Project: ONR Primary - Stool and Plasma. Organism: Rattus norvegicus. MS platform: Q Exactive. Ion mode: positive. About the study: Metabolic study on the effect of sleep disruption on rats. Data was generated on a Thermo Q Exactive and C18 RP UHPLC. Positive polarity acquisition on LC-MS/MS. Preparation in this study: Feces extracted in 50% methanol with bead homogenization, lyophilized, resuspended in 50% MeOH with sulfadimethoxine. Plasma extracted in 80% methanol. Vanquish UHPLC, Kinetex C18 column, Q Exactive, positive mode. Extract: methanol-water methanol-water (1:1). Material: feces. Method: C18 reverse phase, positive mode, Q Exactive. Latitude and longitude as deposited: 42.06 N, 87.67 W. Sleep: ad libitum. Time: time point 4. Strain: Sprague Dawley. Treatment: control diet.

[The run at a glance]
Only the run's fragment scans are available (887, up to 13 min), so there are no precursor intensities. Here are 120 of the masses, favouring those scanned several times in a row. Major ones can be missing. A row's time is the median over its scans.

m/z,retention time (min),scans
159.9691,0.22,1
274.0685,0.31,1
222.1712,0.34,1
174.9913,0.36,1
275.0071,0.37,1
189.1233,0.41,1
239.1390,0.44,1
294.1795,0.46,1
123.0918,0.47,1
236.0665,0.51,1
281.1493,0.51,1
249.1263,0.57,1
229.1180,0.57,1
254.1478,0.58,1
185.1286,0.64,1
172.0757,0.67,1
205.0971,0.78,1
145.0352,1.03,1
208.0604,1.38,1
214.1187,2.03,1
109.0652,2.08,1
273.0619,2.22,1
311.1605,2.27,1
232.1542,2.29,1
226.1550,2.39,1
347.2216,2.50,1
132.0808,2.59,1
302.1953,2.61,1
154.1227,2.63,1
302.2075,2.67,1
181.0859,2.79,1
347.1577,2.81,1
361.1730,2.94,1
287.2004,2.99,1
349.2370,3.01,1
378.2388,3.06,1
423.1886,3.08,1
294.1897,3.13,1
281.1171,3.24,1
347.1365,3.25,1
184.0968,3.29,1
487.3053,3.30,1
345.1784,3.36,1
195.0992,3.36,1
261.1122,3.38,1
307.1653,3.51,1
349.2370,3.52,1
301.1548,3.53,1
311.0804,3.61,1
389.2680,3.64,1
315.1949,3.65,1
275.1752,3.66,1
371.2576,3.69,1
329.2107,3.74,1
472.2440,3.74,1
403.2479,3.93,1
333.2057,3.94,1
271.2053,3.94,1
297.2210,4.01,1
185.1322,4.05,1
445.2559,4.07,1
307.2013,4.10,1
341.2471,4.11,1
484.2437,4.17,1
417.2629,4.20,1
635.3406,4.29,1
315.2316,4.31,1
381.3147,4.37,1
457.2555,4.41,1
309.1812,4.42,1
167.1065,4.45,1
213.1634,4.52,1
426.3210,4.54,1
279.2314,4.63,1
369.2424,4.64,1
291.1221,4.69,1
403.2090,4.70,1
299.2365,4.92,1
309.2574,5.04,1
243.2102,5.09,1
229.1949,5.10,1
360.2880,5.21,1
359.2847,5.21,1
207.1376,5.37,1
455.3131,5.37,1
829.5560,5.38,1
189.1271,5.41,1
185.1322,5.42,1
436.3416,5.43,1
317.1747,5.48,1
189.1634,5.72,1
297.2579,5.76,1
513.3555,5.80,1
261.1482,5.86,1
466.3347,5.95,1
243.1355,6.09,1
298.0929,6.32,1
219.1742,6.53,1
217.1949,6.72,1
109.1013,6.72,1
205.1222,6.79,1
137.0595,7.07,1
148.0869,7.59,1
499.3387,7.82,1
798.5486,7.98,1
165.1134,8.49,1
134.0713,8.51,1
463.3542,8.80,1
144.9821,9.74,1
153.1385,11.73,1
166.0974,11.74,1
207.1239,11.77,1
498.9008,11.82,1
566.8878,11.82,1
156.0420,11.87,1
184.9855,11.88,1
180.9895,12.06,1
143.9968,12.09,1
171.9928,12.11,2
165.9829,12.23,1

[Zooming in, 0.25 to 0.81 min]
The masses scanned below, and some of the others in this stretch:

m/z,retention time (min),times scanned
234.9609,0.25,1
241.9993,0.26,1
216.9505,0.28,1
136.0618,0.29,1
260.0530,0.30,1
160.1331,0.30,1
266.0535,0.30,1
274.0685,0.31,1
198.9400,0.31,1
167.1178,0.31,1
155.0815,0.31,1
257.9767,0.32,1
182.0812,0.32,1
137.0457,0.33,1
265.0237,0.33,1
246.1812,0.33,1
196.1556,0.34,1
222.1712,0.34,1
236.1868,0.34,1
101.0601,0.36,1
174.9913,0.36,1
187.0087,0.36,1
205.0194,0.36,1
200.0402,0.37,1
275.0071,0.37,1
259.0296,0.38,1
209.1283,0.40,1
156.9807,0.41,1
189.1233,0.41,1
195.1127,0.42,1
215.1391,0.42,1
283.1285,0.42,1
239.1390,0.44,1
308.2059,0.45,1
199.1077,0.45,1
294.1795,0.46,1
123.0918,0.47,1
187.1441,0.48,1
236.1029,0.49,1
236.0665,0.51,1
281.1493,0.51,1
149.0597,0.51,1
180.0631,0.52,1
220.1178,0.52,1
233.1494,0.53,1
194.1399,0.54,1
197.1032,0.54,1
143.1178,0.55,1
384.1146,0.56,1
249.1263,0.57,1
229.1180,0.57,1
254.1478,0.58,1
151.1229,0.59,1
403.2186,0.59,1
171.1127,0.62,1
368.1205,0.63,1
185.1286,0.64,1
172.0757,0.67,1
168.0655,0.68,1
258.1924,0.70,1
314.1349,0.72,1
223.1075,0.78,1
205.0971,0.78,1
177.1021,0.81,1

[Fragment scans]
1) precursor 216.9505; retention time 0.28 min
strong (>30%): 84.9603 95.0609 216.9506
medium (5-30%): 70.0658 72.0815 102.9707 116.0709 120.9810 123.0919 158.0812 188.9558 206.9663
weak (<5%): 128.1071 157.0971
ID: Reads as inorganic or metal-containing ion. A better scan would help confirm this. Estimated probability 0.78.

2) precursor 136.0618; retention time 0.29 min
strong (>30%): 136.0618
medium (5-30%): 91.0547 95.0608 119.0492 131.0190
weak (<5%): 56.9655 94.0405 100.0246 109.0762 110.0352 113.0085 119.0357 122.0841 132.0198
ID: The ion is C5H6N5+.

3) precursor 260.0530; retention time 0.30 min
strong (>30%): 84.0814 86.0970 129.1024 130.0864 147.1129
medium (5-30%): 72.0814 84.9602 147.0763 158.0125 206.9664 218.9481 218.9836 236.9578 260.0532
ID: Tentative composition C8H15KNO6+. This ion alone may not settle the call.

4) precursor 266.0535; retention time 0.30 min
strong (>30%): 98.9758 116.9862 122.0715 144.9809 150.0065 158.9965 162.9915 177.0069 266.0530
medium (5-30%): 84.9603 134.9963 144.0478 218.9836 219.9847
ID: Ion C9H13KN3O4+, likely [M+K]+ of C9H13N3O4; structure open. Estimated probability 0.83.
Chance of each structure for C9H13N3O4 [M+K]+: Deoxycytidine, N=c1ccn(C2CC(O)C(CO)O2)c(O)n1 (0.28); other (0.72)
Peak assignments: 266.0530 C9H13KN3O4+ (precursor); 177.0069 C6H6KN2O2+; 162.9915 C5H4KN2O2+; 158.9965 C6H4KN2O+; 150.0065 C4H5KN3O+; 134.9963 C4H4KN2O+; 122.0715 C6H8N3+

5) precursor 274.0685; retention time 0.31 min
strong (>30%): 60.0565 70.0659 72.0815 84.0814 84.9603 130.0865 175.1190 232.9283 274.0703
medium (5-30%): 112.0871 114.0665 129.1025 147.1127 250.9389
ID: Low-mass fragments fit 130.0865 C6H12NO2+, 129.1025 C6H13N2O+, 114.0665 C4H8N3O+, 112.0871 C5H10N3+, 84.0814 C5H10N+.

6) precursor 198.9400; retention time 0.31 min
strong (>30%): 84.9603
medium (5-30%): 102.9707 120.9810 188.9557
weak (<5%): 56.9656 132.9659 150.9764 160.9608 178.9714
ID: Reads as inorganic or metal-containing ion. Estimated probability 0.80.

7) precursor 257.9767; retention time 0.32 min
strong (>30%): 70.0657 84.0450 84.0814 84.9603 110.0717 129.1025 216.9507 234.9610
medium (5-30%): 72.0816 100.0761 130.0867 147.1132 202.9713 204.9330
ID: Reads as inorganic or metal-containing ion. A better scan would help confirm this. Estimated probability 0.78.

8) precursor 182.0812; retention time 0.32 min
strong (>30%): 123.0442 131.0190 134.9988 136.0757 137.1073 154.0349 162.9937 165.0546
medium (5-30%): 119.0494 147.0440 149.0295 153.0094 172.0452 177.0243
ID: The ion is C9H12NO3+. A better scan would help confirm this. Much of the strong signal is not assigned to this ion.

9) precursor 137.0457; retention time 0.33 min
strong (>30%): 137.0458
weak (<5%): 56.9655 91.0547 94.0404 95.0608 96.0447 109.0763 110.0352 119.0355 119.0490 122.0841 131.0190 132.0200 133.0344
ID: The ion is C5H5N4O+.

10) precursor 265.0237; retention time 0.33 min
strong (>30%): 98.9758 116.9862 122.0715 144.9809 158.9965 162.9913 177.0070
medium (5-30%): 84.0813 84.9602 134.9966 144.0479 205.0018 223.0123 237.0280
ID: Reads as calcium adduct ion (CaC7H13O8+). Estimated probability 0.92.

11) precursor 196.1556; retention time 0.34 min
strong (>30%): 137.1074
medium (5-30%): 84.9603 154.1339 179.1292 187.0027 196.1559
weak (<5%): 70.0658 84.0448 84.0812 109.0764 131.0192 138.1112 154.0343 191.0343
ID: Ion C9H18N5+, likely [M+H]+ of C9H17N5; structure open. Estimated probability 0.87.
Peak assignments: 196.1559 C9H18N5+ (precursor); 179.1292 C9H15N4+; 154.1339 C8H16N3+; 137.1074 C8H13N2+

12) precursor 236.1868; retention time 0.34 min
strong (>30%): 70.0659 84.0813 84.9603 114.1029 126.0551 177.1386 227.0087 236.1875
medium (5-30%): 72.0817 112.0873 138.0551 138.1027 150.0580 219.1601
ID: Tentative composition C12H22N5+. Estimated probability 0.87.
Peak assignments: 236.1875 C12H22N5+ (precursor); 219.1601 C12H19N4+; 177.1386 C11H17N2+; 138.1027 C7H12N3+; 114.1029 C5H12N3+; 112.0873 C5H10N3+; 84.0813 C5H10N+; 72.0817 C4H10N+; 70.0659 C4H8N+

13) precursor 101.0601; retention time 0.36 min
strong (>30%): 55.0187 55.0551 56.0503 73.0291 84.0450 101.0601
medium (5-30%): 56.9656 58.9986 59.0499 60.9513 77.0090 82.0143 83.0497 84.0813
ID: Precursor loses C2H4 to 73.0291, C2H2O to 59.0499, CH2O2 to 55.0551, C2H6O to 55.0187. Low-mass fragments fit 83.0497 C5H7O+.

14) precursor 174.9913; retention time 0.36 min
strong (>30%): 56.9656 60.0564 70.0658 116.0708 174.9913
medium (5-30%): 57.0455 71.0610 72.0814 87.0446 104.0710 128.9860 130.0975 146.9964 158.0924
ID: Precursor loses CO to 146.9964, CH2O2 to 128.9860.

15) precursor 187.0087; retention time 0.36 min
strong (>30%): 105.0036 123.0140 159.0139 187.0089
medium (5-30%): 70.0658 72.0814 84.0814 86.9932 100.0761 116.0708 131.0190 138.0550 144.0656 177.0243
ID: Precursor loses CO to 159.0139.

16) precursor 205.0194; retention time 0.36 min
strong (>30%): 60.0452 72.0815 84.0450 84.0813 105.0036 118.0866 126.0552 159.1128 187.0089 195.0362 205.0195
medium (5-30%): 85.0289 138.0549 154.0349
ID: Precursor loses H2O to 187.0089.

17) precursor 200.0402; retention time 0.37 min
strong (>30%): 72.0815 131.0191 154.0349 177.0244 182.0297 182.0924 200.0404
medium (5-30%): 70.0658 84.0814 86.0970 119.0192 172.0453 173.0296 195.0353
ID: Precursor loses H2O to 182.0297, HCN to 173.0296, CO to 172.0453, CH2O2 to 154.0349.

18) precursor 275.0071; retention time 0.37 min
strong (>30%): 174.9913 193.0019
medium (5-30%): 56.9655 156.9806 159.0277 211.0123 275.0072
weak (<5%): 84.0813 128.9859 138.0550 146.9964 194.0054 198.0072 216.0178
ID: Reads as metal adduct ion. A better scan would help confirm this. Estimated probability 0.87.

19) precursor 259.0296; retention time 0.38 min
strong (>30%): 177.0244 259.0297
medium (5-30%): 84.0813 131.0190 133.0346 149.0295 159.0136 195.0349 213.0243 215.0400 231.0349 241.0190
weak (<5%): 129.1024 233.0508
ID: Precursor loses H2O to 241.0190, CO to 231.0349, CO2 to 215.0400, CH2O2 to 213.0243.

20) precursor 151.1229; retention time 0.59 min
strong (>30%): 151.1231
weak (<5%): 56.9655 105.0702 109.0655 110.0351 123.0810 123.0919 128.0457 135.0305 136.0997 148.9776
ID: Ion C9H15N2+, likely [M+H]+ of C9H14N2; structure open. Estimated probability 0.98.
Chance of each structure for C9H14N2 [M+H]+: Diethylmethyl pyrazine, CCc1ncc(C)nc1CC (0.47); 3,5-diethyl-2-methylpyrazine, CCc1cnc(C)c(CC)n1 (0.09); 2-ethyl-3,5,6-trimethylpyrazine, CCc1nc(C)c(C)nc1C (0.04); other (0.40)
Peak assignments: 151.1231 C9H15N2+ (precursor); 136.0997 C8H12N2+•; 123.0919 C7H11N2+; 105.0702 C8H9+

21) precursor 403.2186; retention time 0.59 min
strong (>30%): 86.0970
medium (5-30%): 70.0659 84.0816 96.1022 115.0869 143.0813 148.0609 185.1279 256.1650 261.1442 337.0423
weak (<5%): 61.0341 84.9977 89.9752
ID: Ion C17H31N4O7+, likely [M+H]+ of C17H30N4O7; structure open. Estimated probability 0.97. Likely class: Polypeptides.
Peak assignments: 261.1442 C11H21N2O5+; 185.1279 C9H17N2O2+; 148.0609 C5H10NO4+; 143.0813 C6H11N2O2+; 115.0869 C5H11N2O+; 86.0970 C5H12N+; 84.0816 C5H10N+; 70.0659 C4H8N+

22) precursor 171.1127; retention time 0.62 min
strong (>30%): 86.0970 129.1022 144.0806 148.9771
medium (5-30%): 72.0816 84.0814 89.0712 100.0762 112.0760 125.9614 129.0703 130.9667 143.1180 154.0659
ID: The ion is C8H15N2O2+. Estimated probability 1.00.
Peak assignments: 143.1180 C7H15N2O+; 129.1022 C6H13N2O+; 112.0760 C6H10NO+; 100.0762 C5H10NO+; 89.0712 C3H9N2O+; 86.0970 C5H12N+; 84.0814 C5H10N+; 72.0816 C4H10N+

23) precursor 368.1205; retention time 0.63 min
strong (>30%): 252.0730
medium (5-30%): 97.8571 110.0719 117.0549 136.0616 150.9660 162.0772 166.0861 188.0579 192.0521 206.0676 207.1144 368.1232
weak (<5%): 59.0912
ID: Ion C14H18N5O7+, likely [M+H]+ of C14H17N5O7; structure open. Estimated probability 0.97. Likely class: Purine nucleosides.
Chance of each structure for C14H17N5O7 [M+H]+: O=C(O)CC(Nc1ncnc2c1ncn2C1CC(O)C(CO)O1)C(=O)O (in silico) (0.21); other (0.79)
Peak assignments: 368.1232 C14H18N5O7+ (precursor); 252.0730 C9H10N5O4+; 206.0676 C8H8N5O2+; 192.0521 C7H6N5O2+; 188.0579 C8H6N5O+; 166.0861 C9H12NO2+; 117.0549 C5H9O3+; 110.0719 C5H8N3+

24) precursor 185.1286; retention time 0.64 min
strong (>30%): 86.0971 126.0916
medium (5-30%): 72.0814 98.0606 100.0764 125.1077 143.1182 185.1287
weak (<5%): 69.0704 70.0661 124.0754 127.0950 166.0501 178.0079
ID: Ion C9H17N2O2+, likely [M+H]+ of C9H16N2O2; structure open. Estimated probability 0.80.
Chance of each structure for C9H16N2O2 [M+H]+: N-[3-(2-oxopyrrolidin-1-yl)propyl]acetamide, CC(=O)NCCCN1CCCC1=O (0.25); N-(4-acetamidobutyl)prop-2-enamide, C=CC(=O)NCCCCNC(C)=O (in silico) (0.03); other (0.72)
Peak assignments: 185.1287 C9H17N2O2+ (precursor); 143.1182 C7H15N2O+; 126.0916 C7H12NO+; 125.1077 C7H13N2+; 100.0764 C5H10NO+; 98.0606 C5H8NO+; 86.0971 C5H12N+; 72.0814 C4H10N+; 70.0661 C4H8N+

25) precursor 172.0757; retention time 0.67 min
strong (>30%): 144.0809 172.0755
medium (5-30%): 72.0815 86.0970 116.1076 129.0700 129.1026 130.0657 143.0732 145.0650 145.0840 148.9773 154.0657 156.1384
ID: The ion is C11H10NO+. Estimated probability 0.98.
Peak assignments: 172.0755 C11H10NO+ (precursor); 154.0657 C11H8N+; 145.0650 C10H9O+; 144.0809 C10H10N+; 130.0657 C9H8N+; 129.0700 C10H9+

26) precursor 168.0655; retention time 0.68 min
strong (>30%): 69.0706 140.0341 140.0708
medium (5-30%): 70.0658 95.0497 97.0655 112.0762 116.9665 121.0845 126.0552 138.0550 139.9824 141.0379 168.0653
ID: The ion is C8H10NO3+. Estimated probability 0.99.
Peak assignments: 168.0653 C8H10NO3+ (precursor); 140.0708 C7H10NO2+; 140.0341 C6H6NO3+; 138.0550 C7H8NO2+; 126.0552 C6H8NO2+; 112.0762 C6H10NO+; 97.0655 C6H9O+; 95.0497 C6H7O+; 70.0658 C4H8N+; 69.0706 C5H9+

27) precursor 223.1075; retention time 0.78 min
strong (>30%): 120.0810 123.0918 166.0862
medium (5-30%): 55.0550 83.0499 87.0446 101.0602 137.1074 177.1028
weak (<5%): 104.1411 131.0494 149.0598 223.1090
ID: [M+H]+ of C11H14N2O3: Glycyl-phenylalanine, NCC(=O)NC(Cc1ccccc1)C(=O)O, or an isomer much like it. Estimated probability 0.91. Likely class: Carboxylic acids and derivatives.
Peak assignments: 223.1090 C11H15N2O3+ (precursor); 177.1028 C10H13N2O+; 166.0862 C9H12NO2+; 137.1074 C8H13N2+; 123.0918 C7H11N2+; 120.0810 C8H10N+; 101.0602 C5H9O2+; 87.0446 C4H7O2+; 83.0499 C5H7O+; 55.0550 C4H7+

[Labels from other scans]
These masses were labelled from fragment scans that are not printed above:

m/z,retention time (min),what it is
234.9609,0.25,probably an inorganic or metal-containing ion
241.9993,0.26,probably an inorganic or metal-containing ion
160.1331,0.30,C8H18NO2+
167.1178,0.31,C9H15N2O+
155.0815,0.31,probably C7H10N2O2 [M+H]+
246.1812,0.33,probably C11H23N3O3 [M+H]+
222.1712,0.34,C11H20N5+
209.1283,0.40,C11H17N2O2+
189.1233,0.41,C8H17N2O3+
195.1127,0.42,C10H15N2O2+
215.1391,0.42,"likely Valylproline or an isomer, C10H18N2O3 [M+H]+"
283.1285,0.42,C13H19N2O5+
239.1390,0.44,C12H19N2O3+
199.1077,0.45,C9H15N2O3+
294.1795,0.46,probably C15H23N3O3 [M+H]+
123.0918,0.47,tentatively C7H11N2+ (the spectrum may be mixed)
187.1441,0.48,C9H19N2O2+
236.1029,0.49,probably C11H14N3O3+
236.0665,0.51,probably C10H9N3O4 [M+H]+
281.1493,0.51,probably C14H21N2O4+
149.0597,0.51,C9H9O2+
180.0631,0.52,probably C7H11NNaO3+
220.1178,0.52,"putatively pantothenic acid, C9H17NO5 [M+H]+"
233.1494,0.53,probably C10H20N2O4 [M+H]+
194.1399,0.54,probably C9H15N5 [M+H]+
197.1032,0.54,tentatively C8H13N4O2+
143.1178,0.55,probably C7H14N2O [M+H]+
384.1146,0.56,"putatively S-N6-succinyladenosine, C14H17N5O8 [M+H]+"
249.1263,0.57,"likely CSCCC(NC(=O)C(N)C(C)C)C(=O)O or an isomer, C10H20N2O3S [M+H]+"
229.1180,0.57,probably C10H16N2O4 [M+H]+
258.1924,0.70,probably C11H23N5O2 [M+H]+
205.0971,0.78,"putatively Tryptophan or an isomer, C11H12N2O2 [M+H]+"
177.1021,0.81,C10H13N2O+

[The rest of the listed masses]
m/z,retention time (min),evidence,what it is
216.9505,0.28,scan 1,probably an inorganic or metal-containing ion
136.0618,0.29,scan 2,probably C5H6N5+
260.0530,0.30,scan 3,tentatively C8H15KNO6+
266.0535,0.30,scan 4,probably C9H13N3O4 [M+K]+
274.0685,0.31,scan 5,unlabelled
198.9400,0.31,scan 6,probably an inorganic or metal-containing ion
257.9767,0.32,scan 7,probably an inorganic or metal-containing ion
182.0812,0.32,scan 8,probably C9H12NO3+ (the spectrum may be mixed)
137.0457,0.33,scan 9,probably C5H5N4O+
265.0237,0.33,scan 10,probably a calcium adduct ion
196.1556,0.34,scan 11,probably C9H17N5 [M+H]+
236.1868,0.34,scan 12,tentatively C12H22N5+
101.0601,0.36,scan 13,unlabelled
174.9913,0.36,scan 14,unlabelled
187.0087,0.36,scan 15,unlabelled
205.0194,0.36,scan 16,unlabelled
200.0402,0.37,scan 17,unlabelled
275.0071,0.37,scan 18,probably a metal adduct ion
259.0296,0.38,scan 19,unlabelled
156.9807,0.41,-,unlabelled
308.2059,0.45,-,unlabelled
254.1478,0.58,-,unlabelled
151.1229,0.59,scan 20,probably C9H14N2 [M+H]+
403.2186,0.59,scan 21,probably C17H30N4O7 [M+H]+
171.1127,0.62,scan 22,C8H15N2O2+
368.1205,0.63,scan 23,probably C14H17N5O7 [M+H]+
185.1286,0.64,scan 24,probably C9H16N2O2 [M+H]+
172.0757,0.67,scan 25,C11H10NO+
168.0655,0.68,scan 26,C8H10NO3+
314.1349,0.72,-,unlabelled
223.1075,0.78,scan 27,"Glycyl-phenylalanine or an isomer, C11H14N2O3 [M+H]+"